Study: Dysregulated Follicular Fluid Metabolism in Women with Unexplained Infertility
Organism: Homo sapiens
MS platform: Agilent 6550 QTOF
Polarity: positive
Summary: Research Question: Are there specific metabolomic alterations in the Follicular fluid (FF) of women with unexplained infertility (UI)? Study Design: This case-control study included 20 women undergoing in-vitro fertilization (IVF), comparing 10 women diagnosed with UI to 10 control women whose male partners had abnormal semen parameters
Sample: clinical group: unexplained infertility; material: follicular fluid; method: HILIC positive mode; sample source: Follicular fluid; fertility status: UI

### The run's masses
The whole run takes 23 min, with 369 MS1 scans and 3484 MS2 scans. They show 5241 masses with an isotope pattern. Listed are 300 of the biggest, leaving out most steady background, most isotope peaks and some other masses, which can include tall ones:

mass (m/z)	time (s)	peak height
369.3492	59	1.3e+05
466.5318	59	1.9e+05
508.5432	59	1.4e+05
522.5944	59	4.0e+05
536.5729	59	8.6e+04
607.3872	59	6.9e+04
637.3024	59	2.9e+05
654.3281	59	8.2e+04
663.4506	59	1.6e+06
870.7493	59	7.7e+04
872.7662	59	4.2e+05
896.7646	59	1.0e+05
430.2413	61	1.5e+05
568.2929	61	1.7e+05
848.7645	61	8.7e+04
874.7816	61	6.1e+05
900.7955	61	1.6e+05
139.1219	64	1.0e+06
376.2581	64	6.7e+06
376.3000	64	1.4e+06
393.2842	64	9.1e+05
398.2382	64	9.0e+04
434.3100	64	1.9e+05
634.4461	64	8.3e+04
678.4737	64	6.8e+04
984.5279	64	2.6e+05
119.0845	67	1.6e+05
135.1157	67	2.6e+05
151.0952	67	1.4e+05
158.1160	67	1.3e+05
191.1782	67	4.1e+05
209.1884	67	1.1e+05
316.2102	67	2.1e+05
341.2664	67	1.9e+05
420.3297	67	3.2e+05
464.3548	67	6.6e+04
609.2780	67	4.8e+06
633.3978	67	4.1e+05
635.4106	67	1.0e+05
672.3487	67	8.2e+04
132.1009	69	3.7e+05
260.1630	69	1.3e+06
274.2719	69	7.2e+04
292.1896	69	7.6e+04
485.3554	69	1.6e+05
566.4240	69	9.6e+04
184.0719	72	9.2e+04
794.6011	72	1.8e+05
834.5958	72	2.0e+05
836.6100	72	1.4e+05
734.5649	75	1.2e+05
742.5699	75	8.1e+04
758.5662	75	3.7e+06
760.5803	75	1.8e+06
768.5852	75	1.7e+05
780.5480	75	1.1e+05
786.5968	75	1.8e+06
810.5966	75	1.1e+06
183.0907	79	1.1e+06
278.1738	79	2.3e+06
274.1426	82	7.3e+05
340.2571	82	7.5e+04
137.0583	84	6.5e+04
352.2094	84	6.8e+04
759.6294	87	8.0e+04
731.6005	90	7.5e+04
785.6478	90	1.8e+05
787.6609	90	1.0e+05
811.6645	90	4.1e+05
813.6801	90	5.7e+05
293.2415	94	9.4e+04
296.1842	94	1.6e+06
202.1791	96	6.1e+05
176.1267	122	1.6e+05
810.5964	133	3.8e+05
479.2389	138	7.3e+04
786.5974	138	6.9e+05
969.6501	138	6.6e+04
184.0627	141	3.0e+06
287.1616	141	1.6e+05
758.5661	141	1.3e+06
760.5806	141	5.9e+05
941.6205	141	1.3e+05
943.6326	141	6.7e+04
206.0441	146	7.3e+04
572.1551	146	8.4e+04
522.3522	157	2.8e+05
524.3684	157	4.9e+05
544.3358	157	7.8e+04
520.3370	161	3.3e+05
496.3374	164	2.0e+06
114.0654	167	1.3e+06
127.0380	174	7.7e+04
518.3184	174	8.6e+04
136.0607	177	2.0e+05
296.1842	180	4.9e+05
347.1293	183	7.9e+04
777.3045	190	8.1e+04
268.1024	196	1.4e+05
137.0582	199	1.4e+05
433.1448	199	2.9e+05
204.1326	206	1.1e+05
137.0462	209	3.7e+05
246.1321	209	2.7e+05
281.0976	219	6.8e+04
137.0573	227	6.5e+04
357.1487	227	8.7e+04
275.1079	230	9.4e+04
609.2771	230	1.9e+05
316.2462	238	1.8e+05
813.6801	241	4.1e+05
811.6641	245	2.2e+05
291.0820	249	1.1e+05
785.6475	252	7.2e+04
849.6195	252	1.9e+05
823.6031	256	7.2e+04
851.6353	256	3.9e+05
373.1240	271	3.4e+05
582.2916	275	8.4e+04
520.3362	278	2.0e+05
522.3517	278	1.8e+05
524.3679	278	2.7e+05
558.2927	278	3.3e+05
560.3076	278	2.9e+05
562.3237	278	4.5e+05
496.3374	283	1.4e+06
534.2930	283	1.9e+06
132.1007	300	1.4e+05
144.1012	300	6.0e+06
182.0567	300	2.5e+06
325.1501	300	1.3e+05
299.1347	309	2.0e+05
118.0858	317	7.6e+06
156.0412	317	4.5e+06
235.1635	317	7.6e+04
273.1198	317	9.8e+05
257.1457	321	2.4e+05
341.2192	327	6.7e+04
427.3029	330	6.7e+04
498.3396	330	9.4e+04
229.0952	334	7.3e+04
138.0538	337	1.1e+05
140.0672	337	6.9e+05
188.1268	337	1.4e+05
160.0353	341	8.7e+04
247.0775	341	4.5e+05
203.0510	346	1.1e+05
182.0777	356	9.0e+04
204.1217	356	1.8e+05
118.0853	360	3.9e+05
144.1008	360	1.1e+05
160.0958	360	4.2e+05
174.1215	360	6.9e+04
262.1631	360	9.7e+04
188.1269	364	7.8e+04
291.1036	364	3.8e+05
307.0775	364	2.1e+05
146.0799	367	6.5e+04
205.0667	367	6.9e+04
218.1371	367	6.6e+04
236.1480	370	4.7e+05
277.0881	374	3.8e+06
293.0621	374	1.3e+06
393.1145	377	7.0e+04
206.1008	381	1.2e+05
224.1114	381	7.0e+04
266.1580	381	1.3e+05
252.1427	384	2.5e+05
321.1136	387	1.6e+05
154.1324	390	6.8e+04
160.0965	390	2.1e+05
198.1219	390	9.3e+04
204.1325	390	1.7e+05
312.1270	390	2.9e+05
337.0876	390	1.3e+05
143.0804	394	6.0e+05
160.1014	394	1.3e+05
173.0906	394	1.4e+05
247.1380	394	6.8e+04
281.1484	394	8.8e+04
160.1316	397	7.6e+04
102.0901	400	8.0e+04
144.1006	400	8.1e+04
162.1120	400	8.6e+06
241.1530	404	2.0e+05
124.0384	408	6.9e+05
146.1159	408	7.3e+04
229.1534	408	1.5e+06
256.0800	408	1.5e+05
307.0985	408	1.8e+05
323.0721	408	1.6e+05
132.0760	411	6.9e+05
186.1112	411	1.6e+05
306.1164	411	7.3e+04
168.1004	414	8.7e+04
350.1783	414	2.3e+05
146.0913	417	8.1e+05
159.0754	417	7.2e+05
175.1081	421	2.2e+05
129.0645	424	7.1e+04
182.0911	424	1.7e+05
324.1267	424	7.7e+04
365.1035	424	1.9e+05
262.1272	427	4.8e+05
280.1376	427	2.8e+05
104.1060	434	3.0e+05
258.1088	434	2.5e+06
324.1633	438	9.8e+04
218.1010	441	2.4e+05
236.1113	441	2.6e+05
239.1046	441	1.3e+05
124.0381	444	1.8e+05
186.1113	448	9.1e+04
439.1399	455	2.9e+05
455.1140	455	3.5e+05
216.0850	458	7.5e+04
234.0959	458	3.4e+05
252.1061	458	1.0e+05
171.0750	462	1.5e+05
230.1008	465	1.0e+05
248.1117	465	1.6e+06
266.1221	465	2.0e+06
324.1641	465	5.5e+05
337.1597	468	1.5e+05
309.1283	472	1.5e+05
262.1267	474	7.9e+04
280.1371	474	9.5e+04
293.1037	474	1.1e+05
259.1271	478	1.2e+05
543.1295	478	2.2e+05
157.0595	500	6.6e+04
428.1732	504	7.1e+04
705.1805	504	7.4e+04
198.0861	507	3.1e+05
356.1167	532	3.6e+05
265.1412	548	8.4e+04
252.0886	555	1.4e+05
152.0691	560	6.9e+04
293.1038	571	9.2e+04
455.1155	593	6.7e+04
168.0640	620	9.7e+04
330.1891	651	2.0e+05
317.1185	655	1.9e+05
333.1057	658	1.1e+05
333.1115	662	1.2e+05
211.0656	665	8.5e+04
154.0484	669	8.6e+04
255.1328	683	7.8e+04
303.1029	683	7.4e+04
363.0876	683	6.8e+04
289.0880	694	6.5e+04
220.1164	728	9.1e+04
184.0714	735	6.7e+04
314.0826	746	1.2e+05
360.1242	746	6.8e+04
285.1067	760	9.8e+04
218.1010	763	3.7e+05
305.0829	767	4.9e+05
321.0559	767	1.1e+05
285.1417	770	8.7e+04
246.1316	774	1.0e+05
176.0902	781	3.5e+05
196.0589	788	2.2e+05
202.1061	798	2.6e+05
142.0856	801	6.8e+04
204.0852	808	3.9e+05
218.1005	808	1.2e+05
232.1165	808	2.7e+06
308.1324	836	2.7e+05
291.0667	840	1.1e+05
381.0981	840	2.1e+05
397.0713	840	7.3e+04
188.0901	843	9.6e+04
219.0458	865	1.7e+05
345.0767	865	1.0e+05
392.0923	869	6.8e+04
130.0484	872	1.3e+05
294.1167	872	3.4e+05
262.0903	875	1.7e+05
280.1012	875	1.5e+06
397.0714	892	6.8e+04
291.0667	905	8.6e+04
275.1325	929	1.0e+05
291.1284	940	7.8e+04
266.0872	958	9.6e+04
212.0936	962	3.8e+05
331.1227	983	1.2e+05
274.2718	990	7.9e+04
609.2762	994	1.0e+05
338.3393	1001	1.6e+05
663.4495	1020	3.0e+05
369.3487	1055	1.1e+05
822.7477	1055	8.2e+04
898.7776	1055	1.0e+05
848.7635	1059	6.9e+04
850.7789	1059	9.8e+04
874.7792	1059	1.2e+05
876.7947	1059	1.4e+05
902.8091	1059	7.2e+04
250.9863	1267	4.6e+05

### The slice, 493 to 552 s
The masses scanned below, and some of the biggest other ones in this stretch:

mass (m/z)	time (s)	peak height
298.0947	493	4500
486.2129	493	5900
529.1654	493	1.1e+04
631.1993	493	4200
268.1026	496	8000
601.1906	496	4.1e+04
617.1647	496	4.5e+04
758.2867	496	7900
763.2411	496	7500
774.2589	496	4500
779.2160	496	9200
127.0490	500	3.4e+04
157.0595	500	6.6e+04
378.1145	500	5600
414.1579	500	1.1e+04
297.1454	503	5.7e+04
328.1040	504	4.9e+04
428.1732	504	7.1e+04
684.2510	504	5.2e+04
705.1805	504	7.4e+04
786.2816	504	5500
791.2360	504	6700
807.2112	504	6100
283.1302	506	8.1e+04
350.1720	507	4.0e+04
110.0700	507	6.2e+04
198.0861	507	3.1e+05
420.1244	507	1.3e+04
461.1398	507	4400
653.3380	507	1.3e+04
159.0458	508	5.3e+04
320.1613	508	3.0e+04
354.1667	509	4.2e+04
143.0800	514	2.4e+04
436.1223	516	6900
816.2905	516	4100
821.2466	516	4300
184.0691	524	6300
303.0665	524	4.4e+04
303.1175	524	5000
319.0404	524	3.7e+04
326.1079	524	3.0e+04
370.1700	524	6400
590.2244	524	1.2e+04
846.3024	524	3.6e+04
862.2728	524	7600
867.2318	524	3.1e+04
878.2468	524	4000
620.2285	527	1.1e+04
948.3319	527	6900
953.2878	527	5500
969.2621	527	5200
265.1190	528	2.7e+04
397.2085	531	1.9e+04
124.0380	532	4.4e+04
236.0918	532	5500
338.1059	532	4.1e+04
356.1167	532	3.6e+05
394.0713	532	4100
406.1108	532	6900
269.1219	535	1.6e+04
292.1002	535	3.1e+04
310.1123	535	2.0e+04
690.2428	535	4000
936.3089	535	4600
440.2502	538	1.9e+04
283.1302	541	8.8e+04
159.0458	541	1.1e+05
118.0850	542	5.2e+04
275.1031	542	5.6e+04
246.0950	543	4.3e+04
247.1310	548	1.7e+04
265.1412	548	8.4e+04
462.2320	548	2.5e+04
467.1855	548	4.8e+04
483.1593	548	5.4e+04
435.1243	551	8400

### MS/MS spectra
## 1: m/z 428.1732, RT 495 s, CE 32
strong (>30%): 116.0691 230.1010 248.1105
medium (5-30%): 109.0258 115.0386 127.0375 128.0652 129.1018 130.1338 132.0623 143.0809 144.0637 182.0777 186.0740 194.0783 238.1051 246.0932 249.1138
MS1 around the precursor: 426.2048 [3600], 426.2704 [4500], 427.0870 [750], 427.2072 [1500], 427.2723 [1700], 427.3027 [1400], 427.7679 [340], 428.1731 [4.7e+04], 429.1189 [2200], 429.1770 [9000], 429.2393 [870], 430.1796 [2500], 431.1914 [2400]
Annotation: Losses from the precursor: C6H12O6 to 248.1105. Ion C16H30NO12+, likely [M+H]+ of C16H29NO12; structure open. This scan alone may not settle the call.

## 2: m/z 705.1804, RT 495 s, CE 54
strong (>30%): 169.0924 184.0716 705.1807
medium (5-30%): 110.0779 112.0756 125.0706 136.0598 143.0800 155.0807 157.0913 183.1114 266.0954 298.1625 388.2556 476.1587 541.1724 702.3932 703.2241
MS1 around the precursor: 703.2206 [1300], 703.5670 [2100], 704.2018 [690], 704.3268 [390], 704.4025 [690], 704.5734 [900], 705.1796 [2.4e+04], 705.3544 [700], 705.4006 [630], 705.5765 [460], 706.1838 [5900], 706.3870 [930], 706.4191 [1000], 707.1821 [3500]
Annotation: By mass alone: 143.0800 C6H11N2O2+.

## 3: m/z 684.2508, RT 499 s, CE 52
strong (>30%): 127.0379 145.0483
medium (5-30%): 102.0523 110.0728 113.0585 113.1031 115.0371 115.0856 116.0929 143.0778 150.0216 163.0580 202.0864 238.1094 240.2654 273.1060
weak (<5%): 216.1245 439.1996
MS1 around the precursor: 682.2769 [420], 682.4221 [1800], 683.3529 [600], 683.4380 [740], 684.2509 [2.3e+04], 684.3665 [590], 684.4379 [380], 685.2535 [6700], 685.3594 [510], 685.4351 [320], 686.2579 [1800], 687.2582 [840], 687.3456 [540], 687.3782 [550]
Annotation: Ion C24H46NO21+, likely [M+NH4]+ of C24H42O21; structure open.

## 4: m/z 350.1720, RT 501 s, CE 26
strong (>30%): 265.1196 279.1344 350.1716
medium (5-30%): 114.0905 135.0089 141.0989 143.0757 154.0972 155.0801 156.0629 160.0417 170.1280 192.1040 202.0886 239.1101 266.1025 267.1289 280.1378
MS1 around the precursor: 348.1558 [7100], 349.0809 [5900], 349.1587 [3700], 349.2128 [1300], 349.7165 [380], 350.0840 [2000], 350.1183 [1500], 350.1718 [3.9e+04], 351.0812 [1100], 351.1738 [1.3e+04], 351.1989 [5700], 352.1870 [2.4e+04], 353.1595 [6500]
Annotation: By mass alone: 155.0801 C7H11N2O2+, 114.0905 C6H12NO+. Candidate ion formulas, none certain: C14H28N3O5S+, score 0.10.

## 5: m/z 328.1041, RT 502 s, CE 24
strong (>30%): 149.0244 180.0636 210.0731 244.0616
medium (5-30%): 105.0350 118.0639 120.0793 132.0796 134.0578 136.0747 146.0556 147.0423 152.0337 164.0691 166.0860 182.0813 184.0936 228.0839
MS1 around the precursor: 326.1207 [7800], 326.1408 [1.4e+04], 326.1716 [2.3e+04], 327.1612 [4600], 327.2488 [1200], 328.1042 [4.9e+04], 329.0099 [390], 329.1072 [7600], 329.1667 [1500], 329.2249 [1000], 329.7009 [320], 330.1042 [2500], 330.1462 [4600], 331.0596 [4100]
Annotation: By mass alone: 136.0747 C8H10NO+, 132.0796 C9H10N+, 120.0793 C8H10N+, 118.0639 C8H8N+. Possible markers: 136.0747 (tyrosine immonium), 120.0793 (phenylalanine immonium).

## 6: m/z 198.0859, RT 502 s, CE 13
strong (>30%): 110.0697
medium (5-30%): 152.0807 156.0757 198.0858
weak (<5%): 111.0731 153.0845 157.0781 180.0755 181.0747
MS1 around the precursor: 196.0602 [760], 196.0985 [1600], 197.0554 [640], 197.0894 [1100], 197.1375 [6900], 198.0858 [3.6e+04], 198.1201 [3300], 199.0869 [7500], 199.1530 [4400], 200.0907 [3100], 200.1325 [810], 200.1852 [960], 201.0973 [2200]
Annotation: Putatively N-Acetylhistidine (C8H11N3O3, [M+H]+): C(Cc1cnc[nH]1)(NC(C)=O)C(=O)O. Compound class: Carboxylic acids and derivatives.

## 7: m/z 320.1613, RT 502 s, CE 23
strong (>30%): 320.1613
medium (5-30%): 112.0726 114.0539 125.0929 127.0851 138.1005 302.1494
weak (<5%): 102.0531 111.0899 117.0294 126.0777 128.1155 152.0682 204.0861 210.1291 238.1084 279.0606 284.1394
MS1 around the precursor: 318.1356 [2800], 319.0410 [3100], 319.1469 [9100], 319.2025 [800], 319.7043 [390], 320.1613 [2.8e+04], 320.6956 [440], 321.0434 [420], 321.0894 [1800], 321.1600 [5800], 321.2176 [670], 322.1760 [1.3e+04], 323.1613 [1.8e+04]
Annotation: Losses from the precursor: H2O to 302.1494, 2 H2O to 284.1394. By mass alone: 127.0851 C6H11N2O+, 114.0539 C5H8NO2+.

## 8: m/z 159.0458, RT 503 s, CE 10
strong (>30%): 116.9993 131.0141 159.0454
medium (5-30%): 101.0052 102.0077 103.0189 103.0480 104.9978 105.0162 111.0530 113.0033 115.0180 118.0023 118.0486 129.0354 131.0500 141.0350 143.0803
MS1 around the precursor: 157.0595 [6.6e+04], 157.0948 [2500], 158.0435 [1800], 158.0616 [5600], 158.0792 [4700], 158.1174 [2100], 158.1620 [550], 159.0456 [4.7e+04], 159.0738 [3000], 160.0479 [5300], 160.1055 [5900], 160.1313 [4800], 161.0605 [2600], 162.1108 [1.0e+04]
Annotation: Losses from the precursor: H2O to 141.0350, C2H4 to 131.0141, C3H6 to 116.9993, C2H6O to 113.0033.

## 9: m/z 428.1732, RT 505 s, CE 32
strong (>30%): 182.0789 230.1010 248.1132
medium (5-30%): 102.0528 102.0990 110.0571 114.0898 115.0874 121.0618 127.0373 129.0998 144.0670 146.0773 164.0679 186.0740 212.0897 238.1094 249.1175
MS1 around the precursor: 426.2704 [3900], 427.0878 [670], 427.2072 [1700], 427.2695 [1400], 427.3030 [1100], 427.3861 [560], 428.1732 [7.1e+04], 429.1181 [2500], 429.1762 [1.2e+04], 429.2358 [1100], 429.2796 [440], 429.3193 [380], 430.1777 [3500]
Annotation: Ion C16H30NO12+, likely [M+H]+ of C16H29NO12; structure open.

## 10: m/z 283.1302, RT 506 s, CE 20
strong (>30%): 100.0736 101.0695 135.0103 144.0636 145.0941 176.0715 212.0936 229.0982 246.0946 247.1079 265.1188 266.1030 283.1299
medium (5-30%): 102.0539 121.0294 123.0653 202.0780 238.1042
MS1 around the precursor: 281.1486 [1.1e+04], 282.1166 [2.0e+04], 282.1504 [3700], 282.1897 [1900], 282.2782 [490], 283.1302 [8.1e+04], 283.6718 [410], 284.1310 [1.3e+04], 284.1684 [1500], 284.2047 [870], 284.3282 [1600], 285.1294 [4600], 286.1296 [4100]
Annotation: Losses from the precursor: NH3 to 266.1030, H2O to 265.1188, 2 H2O to 247.1079, 3 H2O to 229.0982. Ion C10H23N2O5S+, likely [M+H]+ of C10H22N2O5S; structure open.

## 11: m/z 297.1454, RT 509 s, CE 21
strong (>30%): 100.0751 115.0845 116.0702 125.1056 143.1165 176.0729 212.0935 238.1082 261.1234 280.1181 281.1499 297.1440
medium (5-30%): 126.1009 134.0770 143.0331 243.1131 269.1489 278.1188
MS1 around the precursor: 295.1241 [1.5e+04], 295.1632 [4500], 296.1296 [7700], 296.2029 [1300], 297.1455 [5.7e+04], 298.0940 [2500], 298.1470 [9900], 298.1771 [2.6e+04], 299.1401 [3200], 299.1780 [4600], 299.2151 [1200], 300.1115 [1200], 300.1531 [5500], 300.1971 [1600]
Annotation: Losses from the precursor: NH3 to 280.1181, CO to 269.1489, 2 H2O to 261.1234, 3 H2O to 243.1131. By mass alone: 143.1165 C7H15N2O+, 126.1009 C6H12N3+, 125.1056 C7H13N2+, 100.0751 C5H10NO+.

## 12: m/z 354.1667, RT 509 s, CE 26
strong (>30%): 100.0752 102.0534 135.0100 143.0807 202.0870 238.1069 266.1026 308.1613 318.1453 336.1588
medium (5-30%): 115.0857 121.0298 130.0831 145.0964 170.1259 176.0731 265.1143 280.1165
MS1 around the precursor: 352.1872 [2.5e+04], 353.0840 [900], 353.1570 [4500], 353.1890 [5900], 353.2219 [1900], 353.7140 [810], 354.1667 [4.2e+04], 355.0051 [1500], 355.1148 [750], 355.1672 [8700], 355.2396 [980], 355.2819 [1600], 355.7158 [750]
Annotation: Losses from the precursor: 2 H2O to 318.1453, CH2O2 to 308.1613. By mass alone: 115.0857 C5H11N2O+.

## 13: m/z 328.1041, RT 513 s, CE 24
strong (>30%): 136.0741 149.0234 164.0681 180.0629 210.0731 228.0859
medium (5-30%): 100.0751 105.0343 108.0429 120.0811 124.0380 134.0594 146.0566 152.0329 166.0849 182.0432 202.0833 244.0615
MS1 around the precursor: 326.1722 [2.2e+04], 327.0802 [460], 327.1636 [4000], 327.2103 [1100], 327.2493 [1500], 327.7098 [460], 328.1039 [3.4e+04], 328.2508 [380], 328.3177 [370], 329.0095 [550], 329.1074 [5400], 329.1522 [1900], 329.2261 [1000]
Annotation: By mass alone: 166.0849 C9H12NO2+, 136.0741 C8H10NO+, 124.0380 C6H6NO2+, 108.0429 C6H6NO+, 100.0751 C5H10NO+. Possible markers: 136.0741 (tyrosine immonium).

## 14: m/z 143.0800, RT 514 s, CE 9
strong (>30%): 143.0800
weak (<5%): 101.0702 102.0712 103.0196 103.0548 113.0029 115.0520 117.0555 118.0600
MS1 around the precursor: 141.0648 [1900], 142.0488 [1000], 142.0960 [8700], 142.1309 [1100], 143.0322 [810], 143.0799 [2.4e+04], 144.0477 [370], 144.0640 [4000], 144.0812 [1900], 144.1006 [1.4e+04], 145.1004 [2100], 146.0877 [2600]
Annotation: Losses from the precursor: C2H2O to 101.0702. Best ion formula, uncertain: C6H11N2O2+. Possibly formed in the source.

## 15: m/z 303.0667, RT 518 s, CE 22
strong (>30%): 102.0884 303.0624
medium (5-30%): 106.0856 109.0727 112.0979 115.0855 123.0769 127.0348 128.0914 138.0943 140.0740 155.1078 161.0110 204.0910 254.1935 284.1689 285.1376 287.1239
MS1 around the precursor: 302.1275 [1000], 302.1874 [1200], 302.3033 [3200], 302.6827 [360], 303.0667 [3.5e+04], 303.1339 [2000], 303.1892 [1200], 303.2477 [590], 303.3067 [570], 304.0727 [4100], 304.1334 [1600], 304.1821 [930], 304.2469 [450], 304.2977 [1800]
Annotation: Losses from the precursor: C6H8O6 to 127.0348.

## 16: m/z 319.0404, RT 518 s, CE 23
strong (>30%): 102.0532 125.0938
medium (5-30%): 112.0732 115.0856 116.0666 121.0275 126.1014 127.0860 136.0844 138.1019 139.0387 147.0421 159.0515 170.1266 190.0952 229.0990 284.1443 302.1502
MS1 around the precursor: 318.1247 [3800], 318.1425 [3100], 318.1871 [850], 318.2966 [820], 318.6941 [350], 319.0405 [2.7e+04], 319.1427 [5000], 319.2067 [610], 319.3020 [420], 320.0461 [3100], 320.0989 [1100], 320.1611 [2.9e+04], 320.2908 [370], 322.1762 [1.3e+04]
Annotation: By mass alone: 115.0856 C5H11N2O+.

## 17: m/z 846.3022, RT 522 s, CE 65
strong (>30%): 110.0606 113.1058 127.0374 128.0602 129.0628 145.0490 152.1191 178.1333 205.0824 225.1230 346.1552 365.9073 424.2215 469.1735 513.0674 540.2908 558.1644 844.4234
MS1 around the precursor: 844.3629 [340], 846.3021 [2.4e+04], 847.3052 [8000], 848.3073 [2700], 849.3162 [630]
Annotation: By mass alone: 145.0490 C7H5N4+, 127.0374 C6H7O3+, 113.1058 C6H13N2+.

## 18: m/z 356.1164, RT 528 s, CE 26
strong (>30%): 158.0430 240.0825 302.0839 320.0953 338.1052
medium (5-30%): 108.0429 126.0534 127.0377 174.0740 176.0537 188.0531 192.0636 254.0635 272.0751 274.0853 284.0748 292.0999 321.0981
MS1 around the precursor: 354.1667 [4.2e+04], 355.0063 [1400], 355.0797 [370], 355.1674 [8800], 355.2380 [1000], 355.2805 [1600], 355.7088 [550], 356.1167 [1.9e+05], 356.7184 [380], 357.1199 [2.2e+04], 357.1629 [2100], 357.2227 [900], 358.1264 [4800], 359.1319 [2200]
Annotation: Losses from the precursor: H2O to 338.1052, 2 H2O to 320.0953, 3 H2O to 302.0839, C6H12O6 to 176.0537. Best ion formula, uncertain: C12H22NO11+.
Possible structures for C12H21NO11 [M+H]+ (probability):
- NC(C=O)C(OC(=O)C(O)C(O)C(O)C(O)C=O)C(O)C(O)CO (0.04)
- heparosan L-iduronic acid, NC1C(O)OC(CO)C(OC2OC(C(=O)O)C(O)C(O)C2O)C1O (0.04)
- NC1C(C(=O)C(O)C(O)C(O)C(O)C(=O)O)OC(CO)C(O)C1O (0.04)
- NC(C=O)C(OC(=O)C(=O)C(O)C(O)C(O)CO)C(O)C(O)CO (0.03)
- none of these (0.85)

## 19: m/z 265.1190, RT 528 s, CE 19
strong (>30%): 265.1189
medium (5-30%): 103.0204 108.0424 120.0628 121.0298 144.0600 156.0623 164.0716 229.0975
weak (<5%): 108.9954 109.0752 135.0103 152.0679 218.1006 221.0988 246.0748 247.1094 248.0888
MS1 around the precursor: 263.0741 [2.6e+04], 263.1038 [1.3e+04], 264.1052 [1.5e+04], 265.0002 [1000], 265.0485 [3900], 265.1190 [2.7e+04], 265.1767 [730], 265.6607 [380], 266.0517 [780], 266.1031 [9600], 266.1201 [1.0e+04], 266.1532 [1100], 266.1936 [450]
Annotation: Losses from the precursor: 2 H2O to 229.0975. By mass alone: 109.0752 C6H9N2+.

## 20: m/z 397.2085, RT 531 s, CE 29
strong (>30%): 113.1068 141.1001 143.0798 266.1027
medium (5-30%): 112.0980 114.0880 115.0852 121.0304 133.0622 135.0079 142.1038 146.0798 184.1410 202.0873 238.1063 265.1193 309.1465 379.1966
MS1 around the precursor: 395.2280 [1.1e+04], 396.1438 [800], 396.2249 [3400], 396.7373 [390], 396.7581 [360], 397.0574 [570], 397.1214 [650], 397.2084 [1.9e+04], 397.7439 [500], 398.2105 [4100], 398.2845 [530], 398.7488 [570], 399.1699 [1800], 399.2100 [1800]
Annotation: Losses from the precursor: H2O to 379.1966. By mass alone: 146.0798 C6H12NO3+, 143.0798 C6H11N2O2+, 115.0852 C5H11N2O+.

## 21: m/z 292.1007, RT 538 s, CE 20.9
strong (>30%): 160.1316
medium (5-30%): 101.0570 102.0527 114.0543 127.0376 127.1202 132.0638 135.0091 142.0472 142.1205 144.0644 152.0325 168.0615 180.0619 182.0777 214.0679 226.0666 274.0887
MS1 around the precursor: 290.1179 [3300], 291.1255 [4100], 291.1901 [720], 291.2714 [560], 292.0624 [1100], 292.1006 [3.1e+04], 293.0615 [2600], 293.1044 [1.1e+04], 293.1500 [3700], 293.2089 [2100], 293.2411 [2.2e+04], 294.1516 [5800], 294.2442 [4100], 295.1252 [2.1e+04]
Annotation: Appears at about the same time as scan 18, whose fragments include this mass, so it may be a piece formed before the scan. Without that clue: Losses from the precursor: H2O to 274.0887. By mass alone: 144.0644 C6H10NO3+, 132.0638 C5H10NO3+, 127.0376 C6H7O3+, 114.0543 C5H8NO2+.

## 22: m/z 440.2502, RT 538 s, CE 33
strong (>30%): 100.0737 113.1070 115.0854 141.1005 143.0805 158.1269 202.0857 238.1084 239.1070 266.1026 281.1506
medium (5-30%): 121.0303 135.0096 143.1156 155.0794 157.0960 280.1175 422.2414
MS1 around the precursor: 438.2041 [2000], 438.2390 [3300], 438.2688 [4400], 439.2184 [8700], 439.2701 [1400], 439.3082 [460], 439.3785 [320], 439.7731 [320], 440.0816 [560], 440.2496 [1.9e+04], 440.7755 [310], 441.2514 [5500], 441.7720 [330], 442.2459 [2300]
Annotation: By mass alone: 158.1269 C7H16N3O+, 157.0960 C7H13N2O2+, 143.0805 C6H11N2O2+, 141.1005 C7H13N2O+, 115.0854 C5H11N2O+.

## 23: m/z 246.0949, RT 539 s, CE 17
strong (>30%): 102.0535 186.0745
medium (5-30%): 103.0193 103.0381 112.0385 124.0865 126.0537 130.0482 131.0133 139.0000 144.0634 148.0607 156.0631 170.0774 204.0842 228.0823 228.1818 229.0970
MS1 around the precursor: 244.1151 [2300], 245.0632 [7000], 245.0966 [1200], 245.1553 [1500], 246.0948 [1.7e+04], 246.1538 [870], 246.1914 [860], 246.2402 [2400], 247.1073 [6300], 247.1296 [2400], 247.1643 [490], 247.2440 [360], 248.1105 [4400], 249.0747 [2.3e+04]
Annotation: Losses from the precursor: C2H2O to 204.0842, C2H4O2 to 186.0745. By mass alone: 130.0482 C5H8NO3+, 126.0537 C6H8NO2+, 103.0381 C4H7O3+, 102.0535 C4H8NO2+. Candidate ion formulas, none certain: C10H16NO6+, score 0.84. Top candidate: [M+H]+ of C10H15NO6.

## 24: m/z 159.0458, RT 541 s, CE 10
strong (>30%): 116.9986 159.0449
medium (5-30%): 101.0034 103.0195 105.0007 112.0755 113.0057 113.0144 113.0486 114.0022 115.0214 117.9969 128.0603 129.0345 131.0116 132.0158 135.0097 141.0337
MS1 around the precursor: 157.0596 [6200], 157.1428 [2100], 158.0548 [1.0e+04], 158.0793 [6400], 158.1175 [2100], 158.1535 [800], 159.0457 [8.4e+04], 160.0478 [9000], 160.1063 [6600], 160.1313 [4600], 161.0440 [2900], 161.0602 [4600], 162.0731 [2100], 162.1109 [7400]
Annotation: Losses from the precursor: CH2O to 129.0345, C3H6 to 116.9986.

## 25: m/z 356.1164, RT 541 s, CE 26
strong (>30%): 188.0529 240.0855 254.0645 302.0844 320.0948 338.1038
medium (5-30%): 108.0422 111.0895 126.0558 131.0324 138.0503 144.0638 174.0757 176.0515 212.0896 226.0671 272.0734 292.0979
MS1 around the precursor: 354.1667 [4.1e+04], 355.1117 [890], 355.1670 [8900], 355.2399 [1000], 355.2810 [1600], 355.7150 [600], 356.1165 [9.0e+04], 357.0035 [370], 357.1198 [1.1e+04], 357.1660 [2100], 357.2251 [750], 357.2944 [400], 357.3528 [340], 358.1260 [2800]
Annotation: Losses from the precursor: H2O to 338.1038, 2 H2O to 320.0948, 3 H2O to 302.0844. Best ion formula, uncertain: C12H22NO11+.

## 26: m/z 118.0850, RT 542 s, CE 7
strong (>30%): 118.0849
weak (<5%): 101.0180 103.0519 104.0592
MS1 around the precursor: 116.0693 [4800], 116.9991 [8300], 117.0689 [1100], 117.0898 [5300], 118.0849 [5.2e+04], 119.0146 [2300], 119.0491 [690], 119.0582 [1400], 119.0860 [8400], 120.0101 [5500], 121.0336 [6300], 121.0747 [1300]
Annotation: The ion is C5H12NO2+. This scan alone may not settle the call.

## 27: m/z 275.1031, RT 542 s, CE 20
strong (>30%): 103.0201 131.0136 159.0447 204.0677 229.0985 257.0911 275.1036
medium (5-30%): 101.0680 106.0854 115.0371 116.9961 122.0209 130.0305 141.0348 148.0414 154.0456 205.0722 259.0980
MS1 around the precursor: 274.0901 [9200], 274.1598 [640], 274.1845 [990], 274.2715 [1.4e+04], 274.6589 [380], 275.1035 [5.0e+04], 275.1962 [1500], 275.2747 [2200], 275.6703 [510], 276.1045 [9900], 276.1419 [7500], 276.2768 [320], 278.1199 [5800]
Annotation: Losses from the precursor: H2O to 257.0911. By mass alone: 106.0854 C4H12NO2+.

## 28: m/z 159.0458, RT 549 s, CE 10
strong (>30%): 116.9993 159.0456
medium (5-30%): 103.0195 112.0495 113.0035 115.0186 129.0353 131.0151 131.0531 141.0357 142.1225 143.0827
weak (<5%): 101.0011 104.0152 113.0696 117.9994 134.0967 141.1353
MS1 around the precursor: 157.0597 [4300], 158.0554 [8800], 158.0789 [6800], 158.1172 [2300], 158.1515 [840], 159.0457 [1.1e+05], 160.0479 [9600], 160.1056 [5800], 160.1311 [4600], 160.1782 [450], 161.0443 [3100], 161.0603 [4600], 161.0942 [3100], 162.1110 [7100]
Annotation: Losses from the precursor: C2H4 to 131.0151, CH2O to 129.0353, C3H6 to 116.9993, C2H6O to 113.0035. By mass alone: 113.0696 C5H9N2O+, 112.0495 C4H6N3O+.

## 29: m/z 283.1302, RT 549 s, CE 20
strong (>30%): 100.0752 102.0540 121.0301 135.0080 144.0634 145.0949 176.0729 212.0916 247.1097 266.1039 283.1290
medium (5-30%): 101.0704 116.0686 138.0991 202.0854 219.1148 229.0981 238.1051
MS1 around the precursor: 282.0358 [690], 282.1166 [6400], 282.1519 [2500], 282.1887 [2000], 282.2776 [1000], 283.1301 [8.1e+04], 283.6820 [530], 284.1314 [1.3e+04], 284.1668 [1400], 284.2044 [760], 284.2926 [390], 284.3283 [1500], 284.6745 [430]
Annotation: Losses from the precursor: NH3 to 266.1039, 2 H2O to 247.1097, 3 H2O to 229.0981, CH2O2 + H2O to 219.1148. Ion C10H23N2O5S+, likely [M+H]+ of C10H22N2O5S; structure open.

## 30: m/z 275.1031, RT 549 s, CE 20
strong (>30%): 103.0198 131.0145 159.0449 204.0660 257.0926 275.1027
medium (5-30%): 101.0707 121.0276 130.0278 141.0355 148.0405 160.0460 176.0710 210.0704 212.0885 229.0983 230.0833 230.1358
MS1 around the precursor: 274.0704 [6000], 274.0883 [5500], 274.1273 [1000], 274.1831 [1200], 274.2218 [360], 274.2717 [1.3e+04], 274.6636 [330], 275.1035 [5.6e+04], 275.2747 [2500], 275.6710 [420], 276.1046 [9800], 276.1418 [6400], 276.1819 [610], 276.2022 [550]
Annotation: Losses from the precursor: H2O to 257.0926, CH2O2 to 229.0983.

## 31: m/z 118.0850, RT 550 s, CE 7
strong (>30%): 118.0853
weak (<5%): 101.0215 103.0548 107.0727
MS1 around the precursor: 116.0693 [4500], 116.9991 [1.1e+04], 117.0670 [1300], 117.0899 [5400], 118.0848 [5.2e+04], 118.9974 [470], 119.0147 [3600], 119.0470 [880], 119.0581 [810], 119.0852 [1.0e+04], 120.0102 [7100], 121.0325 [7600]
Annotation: The ion is C5H12NO2+. This scan alone may not settle the call.

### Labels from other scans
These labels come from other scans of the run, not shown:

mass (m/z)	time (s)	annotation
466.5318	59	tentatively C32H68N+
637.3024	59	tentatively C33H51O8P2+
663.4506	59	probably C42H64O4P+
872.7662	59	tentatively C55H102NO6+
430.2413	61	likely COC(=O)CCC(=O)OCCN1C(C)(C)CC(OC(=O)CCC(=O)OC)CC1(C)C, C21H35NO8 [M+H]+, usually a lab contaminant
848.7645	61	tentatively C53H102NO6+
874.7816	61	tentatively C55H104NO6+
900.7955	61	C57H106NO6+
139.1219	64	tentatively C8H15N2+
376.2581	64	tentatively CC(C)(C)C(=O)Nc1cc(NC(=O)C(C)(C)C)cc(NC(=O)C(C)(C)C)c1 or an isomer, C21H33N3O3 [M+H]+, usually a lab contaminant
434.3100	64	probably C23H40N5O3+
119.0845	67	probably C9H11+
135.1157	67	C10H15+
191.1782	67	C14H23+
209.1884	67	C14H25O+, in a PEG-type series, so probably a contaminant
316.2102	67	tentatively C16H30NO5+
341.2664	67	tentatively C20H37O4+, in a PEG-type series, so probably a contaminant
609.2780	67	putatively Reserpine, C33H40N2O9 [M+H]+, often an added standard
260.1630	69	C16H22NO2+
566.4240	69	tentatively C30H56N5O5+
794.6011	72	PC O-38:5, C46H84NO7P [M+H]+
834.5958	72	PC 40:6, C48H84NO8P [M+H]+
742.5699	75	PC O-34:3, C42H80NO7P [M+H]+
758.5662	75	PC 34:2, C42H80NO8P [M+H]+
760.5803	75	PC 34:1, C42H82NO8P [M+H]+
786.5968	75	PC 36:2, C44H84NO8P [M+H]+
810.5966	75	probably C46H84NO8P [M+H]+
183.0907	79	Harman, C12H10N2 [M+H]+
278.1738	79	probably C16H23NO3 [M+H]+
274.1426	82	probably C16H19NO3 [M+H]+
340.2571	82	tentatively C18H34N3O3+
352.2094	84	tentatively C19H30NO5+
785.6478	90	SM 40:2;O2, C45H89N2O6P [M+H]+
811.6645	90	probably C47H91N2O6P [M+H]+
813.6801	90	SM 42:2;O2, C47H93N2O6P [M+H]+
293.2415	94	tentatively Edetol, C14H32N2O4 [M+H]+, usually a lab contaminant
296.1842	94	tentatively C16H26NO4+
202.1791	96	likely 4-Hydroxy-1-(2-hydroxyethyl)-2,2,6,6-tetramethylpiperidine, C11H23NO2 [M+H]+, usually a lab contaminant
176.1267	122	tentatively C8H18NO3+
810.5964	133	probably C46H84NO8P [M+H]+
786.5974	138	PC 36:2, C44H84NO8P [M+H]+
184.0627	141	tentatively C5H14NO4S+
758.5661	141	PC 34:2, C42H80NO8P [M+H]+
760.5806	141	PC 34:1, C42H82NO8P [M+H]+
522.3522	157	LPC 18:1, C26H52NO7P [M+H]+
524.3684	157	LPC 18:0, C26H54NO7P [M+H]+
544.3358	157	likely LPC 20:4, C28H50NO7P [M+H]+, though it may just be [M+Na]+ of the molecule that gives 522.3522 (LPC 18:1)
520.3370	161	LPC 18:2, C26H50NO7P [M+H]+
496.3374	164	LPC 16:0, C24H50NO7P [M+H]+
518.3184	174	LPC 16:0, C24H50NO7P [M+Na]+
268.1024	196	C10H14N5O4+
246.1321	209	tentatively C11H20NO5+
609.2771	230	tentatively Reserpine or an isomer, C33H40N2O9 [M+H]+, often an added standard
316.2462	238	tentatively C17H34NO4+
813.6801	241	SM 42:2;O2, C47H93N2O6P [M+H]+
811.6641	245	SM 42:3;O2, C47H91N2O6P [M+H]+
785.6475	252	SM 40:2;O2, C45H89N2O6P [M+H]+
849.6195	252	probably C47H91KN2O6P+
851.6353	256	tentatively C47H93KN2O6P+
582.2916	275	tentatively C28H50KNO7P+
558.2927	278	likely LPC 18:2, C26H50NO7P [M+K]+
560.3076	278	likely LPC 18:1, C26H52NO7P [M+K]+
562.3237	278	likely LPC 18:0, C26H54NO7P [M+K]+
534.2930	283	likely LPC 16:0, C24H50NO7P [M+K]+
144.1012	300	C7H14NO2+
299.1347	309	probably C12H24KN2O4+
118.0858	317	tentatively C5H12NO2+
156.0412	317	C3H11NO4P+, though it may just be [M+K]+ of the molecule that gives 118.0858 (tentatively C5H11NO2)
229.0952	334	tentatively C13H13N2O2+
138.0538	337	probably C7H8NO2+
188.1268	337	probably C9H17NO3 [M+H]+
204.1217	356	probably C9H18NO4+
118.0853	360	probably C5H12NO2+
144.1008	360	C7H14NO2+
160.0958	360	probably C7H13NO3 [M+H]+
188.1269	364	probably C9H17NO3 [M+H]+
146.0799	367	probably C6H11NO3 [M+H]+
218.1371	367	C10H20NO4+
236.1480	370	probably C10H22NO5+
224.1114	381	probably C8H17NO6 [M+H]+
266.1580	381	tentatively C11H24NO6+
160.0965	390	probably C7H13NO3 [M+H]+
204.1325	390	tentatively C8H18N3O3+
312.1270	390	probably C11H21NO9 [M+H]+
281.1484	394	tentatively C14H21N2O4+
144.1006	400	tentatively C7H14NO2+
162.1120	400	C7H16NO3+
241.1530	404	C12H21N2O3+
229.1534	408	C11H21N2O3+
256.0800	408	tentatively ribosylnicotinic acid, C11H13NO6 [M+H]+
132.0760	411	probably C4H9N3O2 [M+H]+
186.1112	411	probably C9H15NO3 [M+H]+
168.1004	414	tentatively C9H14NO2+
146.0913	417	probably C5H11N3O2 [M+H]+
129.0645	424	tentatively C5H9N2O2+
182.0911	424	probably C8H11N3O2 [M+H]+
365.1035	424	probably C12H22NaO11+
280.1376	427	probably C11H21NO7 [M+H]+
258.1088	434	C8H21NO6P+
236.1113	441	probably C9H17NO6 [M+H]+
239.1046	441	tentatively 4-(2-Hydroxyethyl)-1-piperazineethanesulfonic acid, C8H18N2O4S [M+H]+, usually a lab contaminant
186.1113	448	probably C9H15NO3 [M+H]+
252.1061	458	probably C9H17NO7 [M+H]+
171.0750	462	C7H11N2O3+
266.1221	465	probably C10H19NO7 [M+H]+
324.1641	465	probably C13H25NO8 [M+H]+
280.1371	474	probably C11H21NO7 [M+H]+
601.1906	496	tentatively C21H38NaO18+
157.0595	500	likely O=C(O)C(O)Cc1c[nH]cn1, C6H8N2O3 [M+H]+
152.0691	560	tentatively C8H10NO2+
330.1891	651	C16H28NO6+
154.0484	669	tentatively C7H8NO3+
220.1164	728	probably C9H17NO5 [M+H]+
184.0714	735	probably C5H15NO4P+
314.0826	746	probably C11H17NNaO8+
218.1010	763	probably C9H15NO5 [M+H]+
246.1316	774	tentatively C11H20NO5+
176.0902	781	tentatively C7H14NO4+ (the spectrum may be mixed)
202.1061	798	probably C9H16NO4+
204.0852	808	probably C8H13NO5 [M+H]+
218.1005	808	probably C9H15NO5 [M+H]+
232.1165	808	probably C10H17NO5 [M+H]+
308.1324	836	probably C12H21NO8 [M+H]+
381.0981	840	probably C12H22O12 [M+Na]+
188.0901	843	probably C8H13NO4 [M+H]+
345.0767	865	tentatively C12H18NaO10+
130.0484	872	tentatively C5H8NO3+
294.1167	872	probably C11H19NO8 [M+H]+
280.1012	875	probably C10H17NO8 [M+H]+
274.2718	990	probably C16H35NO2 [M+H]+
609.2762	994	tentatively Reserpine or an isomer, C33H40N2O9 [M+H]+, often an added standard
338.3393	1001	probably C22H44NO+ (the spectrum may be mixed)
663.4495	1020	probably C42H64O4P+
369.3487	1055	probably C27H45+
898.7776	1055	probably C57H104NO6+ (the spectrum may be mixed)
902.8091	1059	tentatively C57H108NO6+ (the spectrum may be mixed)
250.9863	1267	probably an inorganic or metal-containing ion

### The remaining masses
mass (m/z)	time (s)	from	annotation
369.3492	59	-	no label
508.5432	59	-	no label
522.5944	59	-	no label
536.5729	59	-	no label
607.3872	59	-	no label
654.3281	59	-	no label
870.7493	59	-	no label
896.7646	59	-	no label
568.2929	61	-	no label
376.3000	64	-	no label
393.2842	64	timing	probably [M+NH4]+ of the molecule that gives 376.2581 (C21H33N3O3), usually a lab contaminant
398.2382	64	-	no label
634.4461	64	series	probably an ethoxylated polymer, in a series 44.026 Da apart in neutral mass
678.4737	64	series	probably an ethoxylated polymer, in a series 44.026 Da apart in neutral mass
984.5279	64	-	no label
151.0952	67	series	probably an ethoxylated polymer, in a series 44.026 Da apart in neutral mass
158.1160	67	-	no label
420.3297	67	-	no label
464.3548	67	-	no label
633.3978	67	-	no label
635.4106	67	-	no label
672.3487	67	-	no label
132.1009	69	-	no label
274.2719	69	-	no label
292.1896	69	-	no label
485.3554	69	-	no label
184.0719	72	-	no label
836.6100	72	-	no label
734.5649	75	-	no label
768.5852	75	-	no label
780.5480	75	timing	probably [M+Na]+ of the molecule that gives 758.5662 (PC 34:2)
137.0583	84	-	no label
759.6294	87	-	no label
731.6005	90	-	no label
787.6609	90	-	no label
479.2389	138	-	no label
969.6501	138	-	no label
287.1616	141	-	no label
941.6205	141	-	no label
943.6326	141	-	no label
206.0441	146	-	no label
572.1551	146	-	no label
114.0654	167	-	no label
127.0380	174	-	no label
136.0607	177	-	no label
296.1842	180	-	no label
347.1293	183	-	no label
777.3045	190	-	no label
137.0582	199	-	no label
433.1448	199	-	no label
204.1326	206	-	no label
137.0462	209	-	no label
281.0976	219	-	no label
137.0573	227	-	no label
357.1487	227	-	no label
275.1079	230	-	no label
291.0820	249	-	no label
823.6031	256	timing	probably [M+K]+ of the molecule that gives 785.6475 (SM 40:2;O2)
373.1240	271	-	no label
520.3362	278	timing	probably [M+H]+ of the molecule that gives 558.2927 (likely LPC 18:2)
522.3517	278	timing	probably [M+H]+ of the molecule that gives 560.3076 (likely LPC 18:1)
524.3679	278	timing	probably [M+H]+ of the molecule that gives 562.3237 (likely LPC 18:0)
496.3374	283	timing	probably [M+H]+ of the molecule that gives 534.2930 (likely LPC 16:0)
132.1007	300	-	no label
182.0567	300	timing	probably [M+K]+ of the molecule that gives 144.1012 (C7H13NO2)
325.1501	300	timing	probably [2M+K]+ of the molecule that gives 144.1012 (C7H13NO2)
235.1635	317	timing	probably [2M+H]+ of the molecule that gives 118.0858 (tentatively C5H11NO2)
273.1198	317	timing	probably [2M+K]+ of the molecule that gives 118.0858 (tentatively C5H11NO2)
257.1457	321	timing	probably [2M+Na]+ of the molecule that gives 118.0858 (tentatively C5H11NO2)
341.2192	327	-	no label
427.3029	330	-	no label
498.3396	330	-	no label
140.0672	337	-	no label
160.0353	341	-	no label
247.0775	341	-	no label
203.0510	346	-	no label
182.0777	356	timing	probably [M+Na]+ of the molecule that gives 160.0958 (C7H13NO3)
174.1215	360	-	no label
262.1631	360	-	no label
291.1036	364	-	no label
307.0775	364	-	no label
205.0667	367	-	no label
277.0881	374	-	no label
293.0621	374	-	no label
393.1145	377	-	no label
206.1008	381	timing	probably [M+H-H2O]+ of the molecule that gives 224.1114 (C8H17NO6)
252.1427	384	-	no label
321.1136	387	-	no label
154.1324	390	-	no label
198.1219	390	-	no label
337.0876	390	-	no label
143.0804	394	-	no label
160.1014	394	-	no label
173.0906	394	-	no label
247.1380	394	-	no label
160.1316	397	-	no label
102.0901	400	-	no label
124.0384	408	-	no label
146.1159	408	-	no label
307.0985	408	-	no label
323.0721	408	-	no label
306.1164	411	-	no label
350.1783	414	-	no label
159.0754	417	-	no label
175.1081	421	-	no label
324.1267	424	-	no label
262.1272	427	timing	probably [M+H-H2O]+ of the molecule that gives 280.1376 (C11H21NO7)
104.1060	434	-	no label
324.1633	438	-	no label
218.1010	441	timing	probably [M+H-H2O]+ of the molecule that gives 236.1113 (C9H17NO6)
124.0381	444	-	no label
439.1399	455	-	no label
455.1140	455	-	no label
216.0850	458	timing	probably [M+H-2H2O]+ of the molecule that gives 252.1061 (C9H17NO7)
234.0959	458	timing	probably [M+H-H2O]+ of the molecule that gives 252.1061 (C9H17NO7)
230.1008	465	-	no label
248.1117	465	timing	probably [M+H-H2O]+ of the molecule that gives 266.1221 (C10H19NO7)
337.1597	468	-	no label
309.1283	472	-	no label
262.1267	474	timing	probably [M+H-H2O]+ of the molecule that gives 280.1371 (C11H21NO7)
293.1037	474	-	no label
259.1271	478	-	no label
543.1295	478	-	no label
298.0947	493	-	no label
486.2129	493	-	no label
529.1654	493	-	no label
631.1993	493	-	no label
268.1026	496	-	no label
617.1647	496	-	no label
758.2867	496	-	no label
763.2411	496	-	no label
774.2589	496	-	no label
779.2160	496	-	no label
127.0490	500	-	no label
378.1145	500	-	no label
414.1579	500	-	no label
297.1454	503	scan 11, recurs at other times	no label (perhaps background, or a peak's tail)
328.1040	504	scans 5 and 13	no label
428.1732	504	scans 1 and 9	probably C16H29NO12 [M+H]+
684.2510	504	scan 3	probably C24H42O21 [M+NH4]+
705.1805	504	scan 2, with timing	probably [M+K]+ of the molecule that gives 684.2510 (C24H42O21)
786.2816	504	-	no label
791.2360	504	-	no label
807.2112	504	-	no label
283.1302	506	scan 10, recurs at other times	probably C10H22N2O5S [M+H]+ (perhaps background, or a peak's tail)
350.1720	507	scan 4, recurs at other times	no label (perhaps background, or a peak's tail)
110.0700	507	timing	probably an in-source fragment of the molecule that gives 198.0861 (putatively N-Acetylhistidine)
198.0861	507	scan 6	putatively N-Acetylhistidine, C8H11N3O3 [M+H]+
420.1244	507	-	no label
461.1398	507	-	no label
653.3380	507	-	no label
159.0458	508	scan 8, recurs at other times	no label (perhaps background, or a peak's tail)
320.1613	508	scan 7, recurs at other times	no label (perhaps background, or a peak's tail)
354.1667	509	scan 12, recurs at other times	no label (perhaps background, or a peak's tail)
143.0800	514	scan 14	tentatively C6H11N2O2+
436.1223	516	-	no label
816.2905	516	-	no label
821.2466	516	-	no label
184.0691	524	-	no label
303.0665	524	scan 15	no label
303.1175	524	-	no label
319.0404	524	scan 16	no label
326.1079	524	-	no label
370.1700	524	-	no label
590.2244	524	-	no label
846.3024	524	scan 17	no label
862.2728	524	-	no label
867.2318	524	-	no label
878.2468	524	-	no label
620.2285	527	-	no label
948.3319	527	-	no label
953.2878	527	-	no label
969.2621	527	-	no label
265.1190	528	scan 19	no label
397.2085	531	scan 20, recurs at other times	no label (perhaps background, or a peak's tail)
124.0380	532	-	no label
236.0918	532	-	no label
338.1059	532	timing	probably [M+H-H2O]+ of the molecule that gives 356.1167 (tentatively C12H21NO11)
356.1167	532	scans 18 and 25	tentatively C12H22NO11+, which with 394.0713, 338.1059 and 292.1002 fits [M+H]+ of C12H21NO11
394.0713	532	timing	probably [M+K]+ of the molecule that gives 356.1167 (tentatively C12H21NO11)
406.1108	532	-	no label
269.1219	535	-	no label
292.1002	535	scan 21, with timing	probably an in-source fragment of the molecule that gives 356.1167 (tentatively C12H21NO11)
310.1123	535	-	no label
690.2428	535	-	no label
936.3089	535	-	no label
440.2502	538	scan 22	no label
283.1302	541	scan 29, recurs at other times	probably C10H22N2O5S [M+H]+ (perhaps background, or a peak's tail)
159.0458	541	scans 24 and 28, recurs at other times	no label (perhaps background, or a peak's tail)
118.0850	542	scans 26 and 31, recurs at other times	probably C5H12NO2+ (perhaps background, or a peak's tail)
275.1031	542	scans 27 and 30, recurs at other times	no label (perhaps background, or a peak's tail)
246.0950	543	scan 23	no label
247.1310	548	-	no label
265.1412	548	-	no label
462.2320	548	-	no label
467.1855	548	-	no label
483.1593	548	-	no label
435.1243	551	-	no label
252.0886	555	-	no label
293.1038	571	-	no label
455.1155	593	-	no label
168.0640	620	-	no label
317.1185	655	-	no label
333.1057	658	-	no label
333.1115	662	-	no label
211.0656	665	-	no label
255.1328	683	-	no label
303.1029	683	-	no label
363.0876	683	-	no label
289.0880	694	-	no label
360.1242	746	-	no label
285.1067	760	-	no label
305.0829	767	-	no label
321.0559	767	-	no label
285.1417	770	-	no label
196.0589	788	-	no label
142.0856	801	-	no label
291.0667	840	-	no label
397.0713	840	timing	probably [M+K]+ of the molecule that gives 381.0981 (C12H22O12)
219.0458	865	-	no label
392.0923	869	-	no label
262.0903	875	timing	probably [M+H-H2O]+ of the molecule that gives 280.1012 (C10H17NO8)
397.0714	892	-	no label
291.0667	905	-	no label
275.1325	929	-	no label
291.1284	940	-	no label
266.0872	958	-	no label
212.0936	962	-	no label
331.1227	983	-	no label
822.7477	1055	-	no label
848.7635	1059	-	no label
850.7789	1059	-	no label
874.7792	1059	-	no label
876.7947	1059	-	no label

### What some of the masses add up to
- At 64 s, 2 masses probably come from one molecule, tentatively CC(C)(C)C(=O)Nc1cc(NC(=O)C(C)(C)C)cc(NC(=O)C(C)(C)C)c1 or an isomer (C21H33N3O3), usually a lab contaminant: 376.2581 [M+H]+ and 393.2842 [M+NH4]+.
- At 75 s, 2 masses probably come from one molecule, PC 34:2 (C42H80NO8P): 758.5662 [M+H]+ and 780.5480 [M+Na]+.
- At 252 s, 2 masses probably come from one molecule, SM 40:2;O2 (C45H89N2O6P): 785.6475 [M+H]+ and 823.6031 [M+K]+.
- At 278 s, 2 masses probably come from one molecule, likely LPC 18:0 (C26H54NO7P): 562.3237 [M+K]+ and 524.3679 [M+H]+.
- At 278 s, 2 masses probably come from one molecule, likely LPC 18:2 (C26H50NO7P): 558.2927 [M+K]+ and 520.3362 [M+H]+.
- At 278 s, 2 masses probably come from one molecule, likely LPC 18:1 (C26H52NO7P): 560.3076 [M+K]+ and 522.3517 [M+H]+.
- At 283 s, 2 masses probably come from one molecule, likely LPC 16:0 (C24H50NO7P): 534.2930 [M+K]+ and 496.3374 [M+H]+.
- At 300 s, 3 masses probably come from one molecule, C7H13NO2: 144.1012 [M+H]+, 182.0567 [M+K]+ and 325.1501 [2M+K]+.
- At 317 s, 4 masses probably come from one molecule, C5H11NO2: 118.0858 [M+H]+, 235.1635 [2M+H]+, 257.1457 [2M+Na]+ and 273.1198 [2M+K]+.
- At 360 s, 2 masses probably come from one molecule, C7H13NO3: 160.0958 [M+H]+ and 182.0777 [M+Na]+.
- At 381 s, 2 masses probably come from one molecule, C8H17NO6: 224.1114 [M+H]+ and 206.1008 [M+H-H2O]+.
- At 427 s, 2 masses probably come from one molecule, C11H21NO7: 280.1376 [M+H]+ and 262.1272 [M+H-H2O]+.
- At 441 s, 2 masses probably come from one molecule, C9H17NO6: 236.1113 [M+H]+ and 218.1010 [M+H-H2O]+.
- At 458 s, 3 masses probably come from one molecule, C9H17NO7: 252.1061 [M+H]+, 234.0959 [M+H-H2O]+ and 216.0850 [M+H-2H2O]+.
- At 465 s, 2 masses probably come from one molecule, C10H19NO7: 266.1221 [M+H]+ and 248.1117 [M+H-H2O]+.
- At 474 s, 2 masses probably come from one molecule, C11H21NO7: 280.1371 [M+H]+ and 262.1267 [M+H-H2O]+.
- At 504 s, 2 masses probably come from one molecule, C24H42O21: 684.2510 [M+NH4]+ and 705.1805 [M+K]+.
- At 507 s, 2 masses probably come from one molecule, putatively N-Acetylhistidine (C8H11N3O3): 198.0861 [M+H]+ and 110.0700 fragment.
- At 532 s, 4 masses probably come from one molecule, C12H21NO11: 356.1167 [M+H]+, 394.0713 [M+K]+, 338.1059 [M+H-H2O]+ and 292.1002 fragment.
- At 840 s, 2 masses probably come from one molecule, C12H22O12: 381.0981 [M+Na]+ and 397.0713 [M+K]+.
- At 875 s, 2 masses probably come from one molecule, C10H17NO8: 280.1012 [M+H]+ and 262.0903 [M+H-H2O]+.